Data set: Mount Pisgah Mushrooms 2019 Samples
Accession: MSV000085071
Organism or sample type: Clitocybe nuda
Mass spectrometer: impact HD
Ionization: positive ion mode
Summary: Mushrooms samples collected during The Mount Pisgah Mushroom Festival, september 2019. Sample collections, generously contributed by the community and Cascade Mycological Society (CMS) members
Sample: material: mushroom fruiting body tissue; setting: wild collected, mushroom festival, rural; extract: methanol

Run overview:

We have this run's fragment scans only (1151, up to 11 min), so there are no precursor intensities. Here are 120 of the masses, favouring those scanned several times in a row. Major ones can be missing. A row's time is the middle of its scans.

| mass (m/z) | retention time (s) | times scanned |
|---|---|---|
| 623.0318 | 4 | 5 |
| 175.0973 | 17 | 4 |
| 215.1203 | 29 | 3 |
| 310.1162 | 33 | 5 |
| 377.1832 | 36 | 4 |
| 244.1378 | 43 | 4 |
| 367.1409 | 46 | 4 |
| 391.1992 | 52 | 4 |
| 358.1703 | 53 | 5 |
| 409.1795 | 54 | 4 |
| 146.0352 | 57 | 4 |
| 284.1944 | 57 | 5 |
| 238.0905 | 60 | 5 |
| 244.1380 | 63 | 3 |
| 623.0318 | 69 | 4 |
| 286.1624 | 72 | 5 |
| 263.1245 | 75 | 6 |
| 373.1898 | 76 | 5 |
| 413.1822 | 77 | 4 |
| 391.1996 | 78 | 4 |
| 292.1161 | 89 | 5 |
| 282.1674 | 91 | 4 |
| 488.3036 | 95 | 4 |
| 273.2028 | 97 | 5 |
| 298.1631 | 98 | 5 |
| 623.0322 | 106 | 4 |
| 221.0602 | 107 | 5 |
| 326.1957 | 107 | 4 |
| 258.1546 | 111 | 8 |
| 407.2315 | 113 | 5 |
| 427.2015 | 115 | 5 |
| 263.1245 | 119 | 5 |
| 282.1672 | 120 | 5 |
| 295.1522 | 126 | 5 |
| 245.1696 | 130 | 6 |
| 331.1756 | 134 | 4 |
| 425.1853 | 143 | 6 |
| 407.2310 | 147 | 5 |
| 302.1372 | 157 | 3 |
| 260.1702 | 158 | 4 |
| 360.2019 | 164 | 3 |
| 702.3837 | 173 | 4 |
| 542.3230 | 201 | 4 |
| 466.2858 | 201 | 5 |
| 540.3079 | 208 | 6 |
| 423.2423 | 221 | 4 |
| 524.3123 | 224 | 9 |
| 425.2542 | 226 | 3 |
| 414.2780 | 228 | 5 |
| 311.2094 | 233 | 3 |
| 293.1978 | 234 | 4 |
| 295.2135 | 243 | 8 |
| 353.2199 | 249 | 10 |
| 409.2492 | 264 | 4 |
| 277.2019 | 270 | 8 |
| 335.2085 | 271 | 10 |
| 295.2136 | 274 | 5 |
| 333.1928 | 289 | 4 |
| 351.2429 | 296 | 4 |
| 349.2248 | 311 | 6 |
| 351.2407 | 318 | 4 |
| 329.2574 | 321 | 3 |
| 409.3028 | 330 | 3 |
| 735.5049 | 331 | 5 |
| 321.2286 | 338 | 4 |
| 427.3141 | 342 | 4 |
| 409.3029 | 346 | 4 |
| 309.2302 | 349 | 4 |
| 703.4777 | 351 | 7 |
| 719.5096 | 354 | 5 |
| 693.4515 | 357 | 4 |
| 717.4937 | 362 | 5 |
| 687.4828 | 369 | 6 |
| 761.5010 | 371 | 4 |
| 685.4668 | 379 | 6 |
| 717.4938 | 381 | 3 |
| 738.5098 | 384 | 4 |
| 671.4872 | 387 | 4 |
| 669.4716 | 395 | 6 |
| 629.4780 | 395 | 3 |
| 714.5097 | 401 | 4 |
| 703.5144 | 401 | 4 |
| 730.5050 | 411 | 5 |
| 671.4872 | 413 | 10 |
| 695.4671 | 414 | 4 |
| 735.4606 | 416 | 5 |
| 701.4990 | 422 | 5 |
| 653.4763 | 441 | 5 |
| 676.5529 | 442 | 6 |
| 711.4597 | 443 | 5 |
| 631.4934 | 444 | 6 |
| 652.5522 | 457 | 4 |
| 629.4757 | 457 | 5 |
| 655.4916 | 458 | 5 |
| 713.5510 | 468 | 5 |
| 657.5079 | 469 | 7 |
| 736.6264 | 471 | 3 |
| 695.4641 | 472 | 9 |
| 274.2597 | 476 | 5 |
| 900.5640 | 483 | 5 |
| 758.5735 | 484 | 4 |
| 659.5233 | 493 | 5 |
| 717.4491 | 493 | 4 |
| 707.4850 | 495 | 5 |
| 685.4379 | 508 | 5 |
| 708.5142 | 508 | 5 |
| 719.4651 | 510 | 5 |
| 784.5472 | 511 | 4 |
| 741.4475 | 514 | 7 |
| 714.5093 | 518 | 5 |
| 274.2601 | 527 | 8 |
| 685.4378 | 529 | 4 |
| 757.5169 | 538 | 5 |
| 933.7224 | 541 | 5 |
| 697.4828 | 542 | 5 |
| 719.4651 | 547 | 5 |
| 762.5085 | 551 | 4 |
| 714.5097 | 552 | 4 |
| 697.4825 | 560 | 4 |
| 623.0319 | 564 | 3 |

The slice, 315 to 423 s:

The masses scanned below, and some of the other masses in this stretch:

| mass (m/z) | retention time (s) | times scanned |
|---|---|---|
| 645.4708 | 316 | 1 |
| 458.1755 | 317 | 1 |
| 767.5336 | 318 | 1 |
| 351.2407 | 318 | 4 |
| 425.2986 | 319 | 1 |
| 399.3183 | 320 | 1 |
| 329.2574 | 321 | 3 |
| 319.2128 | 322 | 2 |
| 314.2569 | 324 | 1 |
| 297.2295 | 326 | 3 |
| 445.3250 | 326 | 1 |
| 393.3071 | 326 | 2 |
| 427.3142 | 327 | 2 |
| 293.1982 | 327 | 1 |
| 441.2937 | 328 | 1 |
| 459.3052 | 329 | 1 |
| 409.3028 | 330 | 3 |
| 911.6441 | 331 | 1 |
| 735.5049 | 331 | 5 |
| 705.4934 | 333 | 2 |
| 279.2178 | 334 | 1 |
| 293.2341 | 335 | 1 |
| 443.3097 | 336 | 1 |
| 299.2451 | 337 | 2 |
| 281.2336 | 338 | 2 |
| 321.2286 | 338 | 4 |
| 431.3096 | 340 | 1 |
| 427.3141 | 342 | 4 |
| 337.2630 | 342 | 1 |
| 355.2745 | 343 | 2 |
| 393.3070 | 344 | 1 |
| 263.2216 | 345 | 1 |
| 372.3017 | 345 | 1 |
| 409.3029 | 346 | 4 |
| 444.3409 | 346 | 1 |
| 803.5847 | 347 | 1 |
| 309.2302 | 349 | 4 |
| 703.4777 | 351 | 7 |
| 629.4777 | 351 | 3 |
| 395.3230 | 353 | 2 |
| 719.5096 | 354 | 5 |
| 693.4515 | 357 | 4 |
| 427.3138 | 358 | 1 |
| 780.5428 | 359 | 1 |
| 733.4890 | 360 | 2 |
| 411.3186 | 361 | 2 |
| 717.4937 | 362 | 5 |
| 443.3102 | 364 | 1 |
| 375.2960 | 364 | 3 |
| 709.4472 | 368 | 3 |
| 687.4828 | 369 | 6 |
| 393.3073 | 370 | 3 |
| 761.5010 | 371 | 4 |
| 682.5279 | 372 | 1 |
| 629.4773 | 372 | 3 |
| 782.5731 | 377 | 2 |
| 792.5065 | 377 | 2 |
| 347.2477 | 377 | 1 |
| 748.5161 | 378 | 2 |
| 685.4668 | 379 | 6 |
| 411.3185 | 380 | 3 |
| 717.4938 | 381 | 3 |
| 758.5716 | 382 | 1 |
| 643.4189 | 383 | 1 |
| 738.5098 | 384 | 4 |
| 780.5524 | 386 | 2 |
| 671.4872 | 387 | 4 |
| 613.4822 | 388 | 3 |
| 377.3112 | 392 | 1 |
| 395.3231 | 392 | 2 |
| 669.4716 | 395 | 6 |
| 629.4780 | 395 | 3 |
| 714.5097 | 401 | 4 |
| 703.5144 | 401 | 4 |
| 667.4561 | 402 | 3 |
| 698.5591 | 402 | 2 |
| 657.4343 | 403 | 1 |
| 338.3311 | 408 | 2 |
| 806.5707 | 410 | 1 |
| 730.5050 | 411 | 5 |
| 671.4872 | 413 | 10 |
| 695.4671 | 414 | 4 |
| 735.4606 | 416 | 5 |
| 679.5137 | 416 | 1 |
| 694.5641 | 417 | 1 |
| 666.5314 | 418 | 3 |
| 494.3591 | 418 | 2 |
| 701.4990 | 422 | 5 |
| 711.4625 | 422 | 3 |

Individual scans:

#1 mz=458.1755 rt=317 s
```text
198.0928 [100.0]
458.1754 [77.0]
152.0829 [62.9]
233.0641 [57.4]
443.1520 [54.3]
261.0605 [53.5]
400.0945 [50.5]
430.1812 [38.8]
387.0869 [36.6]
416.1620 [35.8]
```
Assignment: Ion C21H22F2N7O3+; neutral C21H21F2N7O3, RDBE 14; structure open.
Peaks: 152.0829: C4H11FN3O2+; 233.0641: C11H7F2N4+; 387.0869: C16H11F2N7O3+•; 400.0945: C17H12F2N7O3+ (C4H10 lost); 416.1620: C19H20F2N7O2+ (C2H2O lost); 430.1812: C20H22F2N7O2+ (CO lost); 443.1520: C20H19F2N7O3+•; 458.1754: C21H22F2N7O3+ (precursor)

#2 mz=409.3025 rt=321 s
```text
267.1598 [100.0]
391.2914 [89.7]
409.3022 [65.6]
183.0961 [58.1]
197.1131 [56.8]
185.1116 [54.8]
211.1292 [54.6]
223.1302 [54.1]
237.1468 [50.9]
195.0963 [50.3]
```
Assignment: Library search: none. Formula: undetermined. Losses from the precursor: H2O to 391.2914.

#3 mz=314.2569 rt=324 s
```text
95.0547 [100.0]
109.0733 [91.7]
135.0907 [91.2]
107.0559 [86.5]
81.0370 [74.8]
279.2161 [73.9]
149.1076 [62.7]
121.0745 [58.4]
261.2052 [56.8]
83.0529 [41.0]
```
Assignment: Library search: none. Formula: undetermined. Small ions: 149.1076 C9H13N2+.

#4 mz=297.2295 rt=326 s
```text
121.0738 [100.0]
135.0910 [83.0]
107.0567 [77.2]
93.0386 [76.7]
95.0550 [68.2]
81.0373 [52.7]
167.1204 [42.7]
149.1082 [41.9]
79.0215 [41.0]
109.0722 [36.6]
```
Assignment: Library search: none. Formula: undetermined. Small ions: 135.0910 C8H11N2+.

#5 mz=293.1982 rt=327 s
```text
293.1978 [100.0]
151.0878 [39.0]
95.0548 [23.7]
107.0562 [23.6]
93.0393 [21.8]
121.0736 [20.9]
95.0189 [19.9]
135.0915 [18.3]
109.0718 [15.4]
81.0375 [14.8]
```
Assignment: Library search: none. Formula: undetermined. Small ions: 135.0915 C8H11N2+.

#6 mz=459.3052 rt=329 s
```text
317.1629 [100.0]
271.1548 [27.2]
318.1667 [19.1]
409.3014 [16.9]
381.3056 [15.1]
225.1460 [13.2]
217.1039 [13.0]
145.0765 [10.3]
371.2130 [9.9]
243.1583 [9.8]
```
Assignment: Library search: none. Formula: undetermined.

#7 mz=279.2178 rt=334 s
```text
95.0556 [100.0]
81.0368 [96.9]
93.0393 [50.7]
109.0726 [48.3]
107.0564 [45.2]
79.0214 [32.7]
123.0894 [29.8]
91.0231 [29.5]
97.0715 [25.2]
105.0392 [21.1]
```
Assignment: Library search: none. Formula: undetermined.

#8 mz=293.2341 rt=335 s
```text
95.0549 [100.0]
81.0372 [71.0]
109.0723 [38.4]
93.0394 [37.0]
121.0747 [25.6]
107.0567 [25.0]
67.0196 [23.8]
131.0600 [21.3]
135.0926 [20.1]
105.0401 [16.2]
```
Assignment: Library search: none. Formula: undetermined.

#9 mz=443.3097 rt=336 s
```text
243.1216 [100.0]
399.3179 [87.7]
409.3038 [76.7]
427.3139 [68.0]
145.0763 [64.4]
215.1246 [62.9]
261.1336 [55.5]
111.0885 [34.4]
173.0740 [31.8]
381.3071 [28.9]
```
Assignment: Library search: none. Formula: undetermined. Losses from the precursor: CO2 to 399.3179. Small ions: 145.0763 C9H9N2+.

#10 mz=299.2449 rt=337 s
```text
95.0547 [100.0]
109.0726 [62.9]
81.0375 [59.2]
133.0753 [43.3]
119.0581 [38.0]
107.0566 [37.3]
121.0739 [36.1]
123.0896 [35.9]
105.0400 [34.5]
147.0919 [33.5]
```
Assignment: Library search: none. Formula: undetermined.

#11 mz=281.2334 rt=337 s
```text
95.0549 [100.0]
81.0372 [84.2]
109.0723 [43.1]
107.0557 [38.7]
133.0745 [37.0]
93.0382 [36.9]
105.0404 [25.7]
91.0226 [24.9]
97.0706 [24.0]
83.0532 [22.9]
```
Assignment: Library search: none. Formula: undetermined.

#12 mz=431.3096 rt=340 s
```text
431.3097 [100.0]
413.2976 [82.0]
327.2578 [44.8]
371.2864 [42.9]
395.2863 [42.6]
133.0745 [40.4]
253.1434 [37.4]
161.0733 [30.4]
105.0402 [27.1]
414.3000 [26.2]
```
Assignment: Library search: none. Formula: undetermined. Losses from the precursor: H2O to 413.2976, 2 H2O to 395.2863, C2H4O2 to 371.2864.

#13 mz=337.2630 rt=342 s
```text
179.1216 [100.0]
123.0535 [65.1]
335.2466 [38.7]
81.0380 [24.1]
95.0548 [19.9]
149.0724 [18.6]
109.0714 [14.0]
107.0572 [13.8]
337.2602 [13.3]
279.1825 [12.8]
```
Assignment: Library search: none. Formula: undetermined.

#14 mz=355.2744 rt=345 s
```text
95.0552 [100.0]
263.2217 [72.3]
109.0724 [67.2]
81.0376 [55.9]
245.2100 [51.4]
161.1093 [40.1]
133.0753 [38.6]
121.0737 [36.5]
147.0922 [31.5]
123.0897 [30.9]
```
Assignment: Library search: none. Formula: undetermined. Small ions: 133.0753 C8H9N2+.

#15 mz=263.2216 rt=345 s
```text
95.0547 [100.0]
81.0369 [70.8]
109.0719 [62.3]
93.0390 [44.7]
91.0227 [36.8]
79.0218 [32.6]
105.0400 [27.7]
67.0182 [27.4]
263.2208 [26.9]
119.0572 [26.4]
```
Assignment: Ion formula probably C14H31O4+. May be an in-source fragment. Much of the strong signal is not assigned to this ion.

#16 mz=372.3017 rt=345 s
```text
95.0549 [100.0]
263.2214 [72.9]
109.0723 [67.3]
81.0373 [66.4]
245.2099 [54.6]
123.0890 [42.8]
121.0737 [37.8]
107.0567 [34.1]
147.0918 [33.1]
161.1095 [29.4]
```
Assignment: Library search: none. Formula: undetermined. Small ions: 147.0918 C9H11N2+.

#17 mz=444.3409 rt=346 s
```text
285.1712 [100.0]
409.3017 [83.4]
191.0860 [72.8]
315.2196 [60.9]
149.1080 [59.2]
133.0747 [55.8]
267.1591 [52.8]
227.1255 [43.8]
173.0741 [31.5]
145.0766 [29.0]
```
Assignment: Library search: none. Formula: undetermined. Losses from the precursor: H2O + NH3 to 409.3017.

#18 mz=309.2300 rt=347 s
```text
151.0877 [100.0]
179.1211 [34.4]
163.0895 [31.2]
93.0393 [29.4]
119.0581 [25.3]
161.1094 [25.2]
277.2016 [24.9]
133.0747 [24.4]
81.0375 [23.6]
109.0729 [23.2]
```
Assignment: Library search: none. Formula: undetermined.

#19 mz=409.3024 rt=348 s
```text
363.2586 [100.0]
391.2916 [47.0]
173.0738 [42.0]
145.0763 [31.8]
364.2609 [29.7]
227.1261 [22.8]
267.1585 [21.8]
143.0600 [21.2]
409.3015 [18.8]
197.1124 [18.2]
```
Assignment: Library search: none. Formula: undetermined. Losses from the precursor: H2O to 391.2916, C2H6O to 363.2586. Small ions: 145.0763 C9H9N2+, 143.0600 C9H7N2+.

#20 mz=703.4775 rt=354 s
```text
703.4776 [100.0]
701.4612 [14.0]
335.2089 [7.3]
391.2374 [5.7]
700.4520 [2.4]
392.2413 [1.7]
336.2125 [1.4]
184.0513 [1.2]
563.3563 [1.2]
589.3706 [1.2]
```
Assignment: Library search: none. Formula: undetermined.

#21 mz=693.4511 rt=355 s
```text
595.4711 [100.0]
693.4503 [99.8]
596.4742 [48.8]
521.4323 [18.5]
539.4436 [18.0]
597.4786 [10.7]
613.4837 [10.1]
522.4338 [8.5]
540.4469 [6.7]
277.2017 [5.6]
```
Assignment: Likely formula C39H65O8P ([M+H]+, ion C39H66O8P+). A better scan would help confirm this.
Peaks: 277.2017: C14H29O5+; 595.4711: C39H63O4+ (H3PO4 lost); 613.4837: C39H65O5+ (HPO3 lost); 693.4503: C39H66O8P+ (precursor)

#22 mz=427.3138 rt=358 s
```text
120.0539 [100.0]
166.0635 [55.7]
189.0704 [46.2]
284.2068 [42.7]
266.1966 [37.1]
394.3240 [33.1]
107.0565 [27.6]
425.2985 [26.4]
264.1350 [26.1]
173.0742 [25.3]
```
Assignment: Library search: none. Formula: undetermined.

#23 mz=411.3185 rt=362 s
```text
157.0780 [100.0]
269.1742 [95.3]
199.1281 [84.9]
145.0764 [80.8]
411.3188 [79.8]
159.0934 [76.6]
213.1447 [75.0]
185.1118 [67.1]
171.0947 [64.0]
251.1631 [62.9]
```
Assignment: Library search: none. Formula: undetermined. Small ions: 145.0764 C9H9N2+.

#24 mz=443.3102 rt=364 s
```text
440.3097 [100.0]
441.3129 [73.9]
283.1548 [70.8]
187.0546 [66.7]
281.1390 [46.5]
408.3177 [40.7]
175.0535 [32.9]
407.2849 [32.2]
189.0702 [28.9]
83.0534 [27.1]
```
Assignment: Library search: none. Formula: undetermined.

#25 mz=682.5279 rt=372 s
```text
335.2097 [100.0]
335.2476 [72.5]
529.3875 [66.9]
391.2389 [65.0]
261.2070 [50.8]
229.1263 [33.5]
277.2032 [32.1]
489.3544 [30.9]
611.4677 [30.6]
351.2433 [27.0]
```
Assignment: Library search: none. Formula: undetermined.

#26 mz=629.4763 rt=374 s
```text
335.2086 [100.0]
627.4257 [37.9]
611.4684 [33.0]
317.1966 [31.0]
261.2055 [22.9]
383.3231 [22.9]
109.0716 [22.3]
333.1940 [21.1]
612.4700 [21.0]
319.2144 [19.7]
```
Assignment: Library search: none. Formula: undetermined.

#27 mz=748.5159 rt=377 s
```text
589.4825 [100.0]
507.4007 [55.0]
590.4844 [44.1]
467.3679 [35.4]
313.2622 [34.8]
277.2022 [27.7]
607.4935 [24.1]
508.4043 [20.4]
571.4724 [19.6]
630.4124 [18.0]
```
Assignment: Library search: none. Formula: undetermined. Losses from the precursor: C2H8NO4P to 607.4935.

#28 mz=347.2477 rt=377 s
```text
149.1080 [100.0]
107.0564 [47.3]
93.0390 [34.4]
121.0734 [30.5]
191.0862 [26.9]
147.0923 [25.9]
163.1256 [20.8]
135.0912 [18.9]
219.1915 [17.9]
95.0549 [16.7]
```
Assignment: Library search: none. Formula: undetermined. Small ions: 135.0912 C8H11N2+.

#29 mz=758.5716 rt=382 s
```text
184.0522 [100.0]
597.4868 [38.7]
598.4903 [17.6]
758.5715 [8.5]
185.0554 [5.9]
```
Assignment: Ion formula probably C42H81NO8P+.

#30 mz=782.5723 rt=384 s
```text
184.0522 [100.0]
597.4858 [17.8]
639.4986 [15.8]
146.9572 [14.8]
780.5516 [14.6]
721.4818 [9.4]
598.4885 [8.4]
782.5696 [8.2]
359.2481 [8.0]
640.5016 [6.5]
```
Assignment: Ion formula probably C44H81NO8P+.

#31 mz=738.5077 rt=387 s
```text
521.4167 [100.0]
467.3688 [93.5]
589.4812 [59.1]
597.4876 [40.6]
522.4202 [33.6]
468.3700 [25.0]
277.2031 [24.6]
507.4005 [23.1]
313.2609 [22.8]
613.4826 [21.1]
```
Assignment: [M+H]+ of PE 36:5, C41H72NO8P (rule-based lipid annotation).
Peaks: 277.2031: C17H27NO2+•; 589.4812: C37H65O5+; 597.4876: C39H65O4+

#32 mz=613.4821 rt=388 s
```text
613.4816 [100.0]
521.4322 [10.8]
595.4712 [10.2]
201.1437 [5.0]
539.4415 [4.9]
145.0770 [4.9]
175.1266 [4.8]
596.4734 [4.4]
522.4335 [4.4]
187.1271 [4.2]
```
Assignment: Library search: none. Formula: undetermined. Losses from the precursor: H2O to 595.4712.

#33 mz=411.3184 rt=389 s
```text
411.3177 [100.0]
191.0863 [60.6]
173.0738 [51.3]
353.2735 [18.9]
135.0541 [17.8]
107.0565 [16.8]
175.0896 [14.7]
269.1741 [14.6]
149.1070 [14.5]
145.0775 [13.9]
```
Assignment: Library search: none. Formula: undetermined. Small ions: 149.1070 C9H13N2+.

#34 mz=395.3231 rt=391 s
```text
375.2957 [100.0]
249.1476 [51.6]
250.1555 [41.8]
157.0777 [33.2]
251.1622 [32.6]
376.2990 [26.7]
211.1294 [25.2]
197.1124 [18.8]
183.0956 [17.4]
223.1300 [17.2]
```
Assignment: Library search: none. Formula: undetermined.

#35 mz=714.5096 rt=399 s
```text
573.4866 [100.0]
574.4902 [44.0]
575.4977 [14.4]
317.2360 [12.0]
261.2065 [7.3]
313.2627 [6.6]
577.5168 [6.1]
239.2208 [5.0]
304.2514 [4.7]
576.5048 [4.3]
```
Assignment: [M+H]+ of PE 34:3, C39H72NO8P (rule-based lipid annotation).
Peaks: 261.2065: C14H29O4+; 317.2360: C20H31NO2+•; 573.4866: C37H65O4+; 577.5168: C37H69O4+

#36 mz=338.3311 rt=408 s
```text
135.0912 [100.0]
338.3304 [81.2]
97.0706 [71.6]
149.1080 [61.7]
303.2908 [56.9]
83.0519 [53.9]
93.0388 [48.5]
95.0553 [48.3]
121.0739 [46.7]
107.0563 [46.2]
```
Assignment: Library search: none. Formula: undetermined. Small ions: 135.0912 C8H11N2+.

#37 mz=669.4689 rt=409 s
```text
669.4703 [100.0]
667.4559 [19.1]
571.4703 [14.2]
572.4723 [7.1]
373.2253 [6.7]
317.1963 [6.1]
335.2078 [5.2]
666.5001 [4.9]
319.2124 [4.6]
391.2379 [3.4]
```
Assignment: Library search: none. Formula: undetermined.

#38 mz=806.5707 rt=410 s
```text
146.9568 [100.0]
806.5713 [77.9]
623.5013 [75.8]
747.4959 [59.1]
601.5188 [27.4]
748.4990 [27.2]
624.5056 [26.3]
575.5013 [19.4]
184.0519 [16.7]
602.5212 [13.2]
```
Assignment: Ion formula probably C46H81NO8P+.
Peaks: 575.5013: C37H67O4+; 601.5188: C39H69O4+; 747.4959: C43H72O8P+ (C3H9N lost); 806.5713: C46H81NO8P+ (precursor)

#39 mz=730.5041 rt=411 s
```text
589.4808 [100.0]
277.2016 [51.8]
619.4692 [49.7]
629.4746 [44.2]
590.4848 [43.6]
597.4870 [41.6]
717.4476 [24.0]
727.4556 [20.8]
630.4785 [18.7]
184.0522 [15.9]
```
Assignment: Likely the lipid PE 34:3;O (C39H72NO9P, [M+H]+).
Peaks: 277.2016: C14H29O5+; 589.4808: C37H65O5+; 619.4692: C34H68O7P+

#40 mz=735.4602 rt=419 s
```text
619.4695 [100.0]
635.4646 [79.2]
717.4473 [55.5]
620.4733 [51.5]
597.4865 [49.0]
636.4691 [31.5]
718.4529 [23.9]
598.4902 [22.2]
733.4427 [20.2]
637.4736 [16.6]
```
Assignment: Ion formula probably C39H69NaO9P+. A better scan would help confirm this.
Peaks: 597.4865: C37H66NaO4+; 717.4473: C39H67NaO8P+ (H2O lost)

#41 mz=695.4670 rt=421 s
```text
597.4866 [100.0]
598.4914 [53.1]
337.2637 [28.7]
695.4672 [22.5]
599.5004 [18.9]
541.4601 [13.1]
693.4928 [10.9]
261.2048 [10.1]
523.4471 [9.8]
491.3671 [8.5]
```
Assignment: Ion formula probably C39H68O8P+.
Peaks: 261.2048: C14H29O4+; 491.3671: C30H52O3P+; 541.4601: C36H61O3+; 597.4866: C39H65O4+ (H3PO4 lost); 599.5004: C39H67O4+ (HO4P lost); 695.4672: C39H68O8P+ (precursor)

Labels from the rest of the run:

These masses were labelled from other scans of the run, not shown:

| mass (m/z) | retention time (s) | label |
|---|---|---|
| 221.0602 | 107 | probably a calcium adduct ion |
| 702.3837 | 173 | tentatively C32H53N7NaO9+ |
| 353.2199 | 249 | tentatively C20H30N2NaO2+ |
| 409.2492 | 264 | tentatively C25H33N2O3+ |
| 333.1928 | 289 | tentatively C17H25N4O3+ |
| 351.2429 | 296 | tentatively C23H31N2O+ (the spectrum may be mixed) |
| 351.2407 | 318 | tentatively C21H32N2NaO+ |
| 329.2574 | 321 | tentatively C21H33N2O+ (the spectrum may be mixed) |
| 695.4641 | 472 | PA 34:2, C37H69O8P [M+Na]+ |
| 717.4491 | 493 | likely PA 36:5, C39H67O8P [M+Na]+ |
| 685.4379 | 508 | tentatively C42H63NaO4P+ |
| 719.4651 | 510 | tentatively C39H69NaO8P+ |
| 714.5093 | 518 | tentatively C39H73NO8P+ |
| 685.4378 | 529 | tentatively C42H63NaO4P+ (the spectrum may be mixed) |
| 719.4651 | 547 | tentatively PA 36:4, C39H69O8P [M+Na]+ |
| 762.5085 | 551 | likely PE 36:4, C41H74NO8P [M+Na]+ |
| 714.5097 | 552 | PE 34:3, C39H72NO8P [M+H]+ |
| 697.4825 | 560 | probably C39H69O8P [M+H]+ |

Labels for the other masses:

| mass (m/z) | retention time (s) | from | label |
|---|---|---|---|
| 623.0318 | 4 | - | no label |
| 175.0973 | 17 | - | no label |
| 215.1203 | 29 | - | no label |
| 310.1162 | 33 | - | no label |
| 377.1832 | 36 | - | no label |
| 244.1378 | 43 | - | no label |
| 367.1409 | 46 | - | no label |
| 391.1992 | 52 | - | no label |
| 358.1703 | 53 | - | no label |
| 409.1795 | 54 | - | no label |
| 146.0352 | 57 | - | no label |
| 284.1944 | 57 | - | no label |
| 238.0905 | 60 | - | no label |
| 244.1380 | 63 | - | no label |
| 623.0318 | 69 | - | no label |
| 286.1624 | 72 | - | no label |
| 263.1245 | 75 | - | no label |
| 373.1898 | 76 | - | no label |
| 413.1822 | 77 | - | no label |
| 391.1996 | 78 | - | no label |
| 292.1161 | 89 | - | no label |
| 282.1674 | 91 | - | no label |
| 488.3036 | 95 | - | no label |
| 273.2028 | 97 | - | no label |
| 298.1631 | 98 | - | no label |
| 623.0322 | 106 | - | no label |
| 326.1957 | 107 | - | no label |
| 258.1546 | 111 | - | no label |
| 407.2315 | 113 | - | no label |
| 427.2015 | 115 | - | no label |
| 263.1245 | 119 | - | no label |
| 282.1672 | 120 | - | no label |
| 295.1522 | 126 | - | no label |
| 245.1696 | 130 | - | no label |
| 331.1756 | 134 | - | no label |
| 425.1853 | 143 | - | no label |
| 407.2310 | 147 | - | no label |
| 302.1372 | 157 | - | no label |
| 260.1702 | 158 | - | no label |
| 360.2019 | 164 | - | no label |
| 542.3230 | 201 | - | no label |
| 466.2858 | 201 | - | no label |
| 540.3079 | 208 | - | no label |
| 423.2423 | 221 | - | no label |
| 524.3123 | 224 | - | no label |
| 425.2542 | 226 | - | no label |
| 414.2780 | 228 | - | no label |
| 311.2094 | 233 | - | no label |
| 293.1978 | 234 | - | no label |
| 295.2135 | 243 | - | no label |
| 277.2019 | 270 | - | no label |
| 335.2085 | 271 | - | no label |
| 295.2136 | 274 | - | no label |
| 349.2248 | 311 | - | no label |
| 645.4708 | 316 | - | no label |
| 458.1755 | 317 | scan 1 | C21H22F2N7O3+ |
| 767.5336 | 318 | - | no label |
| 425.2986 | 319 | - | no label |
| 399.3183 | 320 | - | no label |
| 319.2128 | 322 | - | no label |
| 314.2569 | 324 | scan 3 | no label |
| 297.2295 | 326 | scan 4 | no label |
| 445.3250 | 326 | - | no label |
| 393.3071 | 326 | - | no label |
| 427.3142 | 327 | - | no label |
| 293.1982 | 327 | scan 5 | no label |
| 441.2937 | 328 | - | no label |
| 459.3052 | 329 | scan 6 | no label |
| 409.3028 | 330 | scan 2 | no label |
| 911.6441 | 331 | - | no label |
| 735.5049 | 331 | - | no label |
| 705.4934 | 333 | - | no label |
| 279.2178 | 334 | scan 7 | no label |
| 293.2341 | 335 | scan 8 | no label |
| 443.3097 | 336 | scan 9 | no label |
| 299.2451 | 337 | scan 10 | no label |
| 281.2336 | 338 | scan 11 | no label |
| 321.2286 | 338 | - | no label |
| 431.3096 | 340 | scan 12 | no label |
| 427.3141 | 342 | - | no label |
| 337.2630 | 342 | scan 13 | no label |
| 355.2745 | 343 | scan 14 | no label |
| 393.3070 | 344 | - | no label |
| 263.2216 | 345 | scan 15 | tentatively C14H31O4+ (the spectrum may be mixed) |
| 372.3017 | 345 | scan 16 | no label |
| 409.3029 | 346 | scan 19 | no label |
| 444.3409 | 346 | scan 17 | no label |
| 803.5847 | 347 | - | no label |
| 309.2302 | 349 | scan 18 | no label |
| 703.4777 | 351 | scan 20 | no label |
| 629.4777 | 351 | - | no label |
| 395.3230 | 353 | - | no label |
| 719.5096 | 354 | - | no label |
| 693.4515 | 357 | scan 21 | probably C39H65O8P [M+H]+ |
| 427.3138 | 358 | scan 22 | no label |
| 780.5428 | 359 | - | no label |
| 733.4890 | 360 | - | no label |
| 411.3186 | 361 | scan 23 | no label |
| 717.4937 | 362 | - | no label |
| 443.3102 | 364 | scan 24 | no label |
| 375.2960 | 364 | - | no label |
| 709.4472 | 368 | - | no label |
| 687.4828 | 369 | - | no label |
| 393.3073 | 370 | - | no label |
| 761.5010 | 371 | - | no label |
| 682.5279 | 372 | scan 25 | no label |
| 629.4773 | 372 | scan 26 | no label |
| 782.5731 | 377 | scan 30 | tentatively C44H81NO8P+ |
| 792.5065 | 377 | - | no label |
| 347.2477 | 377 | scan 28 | no label |
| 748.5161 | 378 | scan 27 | no label |
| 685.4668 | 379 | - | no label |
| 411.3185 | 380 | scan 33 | no label |
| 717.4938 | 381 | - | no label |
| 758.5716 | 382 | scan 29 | tentatively C42H81NO8P+ |
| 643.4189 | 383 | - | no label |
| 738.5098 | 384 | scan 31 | PE 36:5, C41H72NO8P [M+H]+ |
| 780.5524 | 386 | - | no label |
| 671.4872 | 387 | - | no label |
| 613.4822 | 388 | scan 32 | no label |
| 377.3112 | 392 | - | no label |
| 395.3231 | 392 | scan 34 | no label |
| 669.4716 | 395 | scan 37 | no label |
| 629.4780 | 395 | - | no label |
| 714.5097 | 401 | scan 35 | PE 34:3, C39H72NO8P [M+H]+ |
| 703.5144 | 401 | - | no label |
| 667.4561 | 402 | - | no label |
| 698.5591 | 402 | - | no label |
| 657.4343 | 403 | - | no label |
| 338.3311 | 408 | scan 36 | no label |
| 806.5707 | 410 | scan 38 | tentatively C46H81NO8P+ |
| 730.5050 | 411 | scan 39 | likely PE 34:3;O, C39H72NO9P [M+H]+ |
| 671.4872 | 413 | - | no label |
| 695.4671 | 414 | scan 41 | tentatively C39H68O8P+ |
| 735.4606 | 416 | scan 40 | tentatively C39H69NaO9P+ |
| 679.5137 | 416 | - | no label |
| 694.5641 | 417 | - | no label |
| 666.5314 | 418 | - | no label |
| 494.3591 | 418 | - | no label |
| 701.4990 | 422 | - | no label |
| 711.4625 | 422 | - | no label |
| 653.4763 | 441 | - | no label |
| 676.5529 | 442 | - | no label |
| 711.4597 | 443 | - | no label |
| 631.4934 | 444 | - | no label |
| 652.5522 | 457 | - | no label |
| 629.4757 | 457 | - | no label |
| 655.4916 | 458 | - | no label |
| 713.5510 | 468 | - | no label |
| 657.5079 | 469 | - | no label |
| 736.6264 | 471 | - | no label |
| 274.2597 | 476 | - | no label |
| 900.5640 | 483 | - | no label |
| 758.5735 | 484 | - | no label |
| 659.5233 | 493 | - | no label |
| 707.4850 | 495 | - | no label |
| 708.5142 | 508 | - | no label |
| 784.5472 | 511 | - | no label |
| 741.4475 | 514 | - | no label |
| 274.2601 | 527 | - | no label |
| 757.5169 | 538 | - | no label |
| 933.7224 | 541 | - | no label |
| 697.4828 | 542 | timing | probably [M+H]+ of the molecule that gives 719.4651 (tentatively PA 36:4) |
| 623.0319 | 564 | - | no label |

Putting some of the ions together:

- At 547 s, 2 masses probably come from one molecule, tentatively PA 36:4 (C39H69O8P): 719.4651 [M+Na]+ and 697.4828 [M+H]+.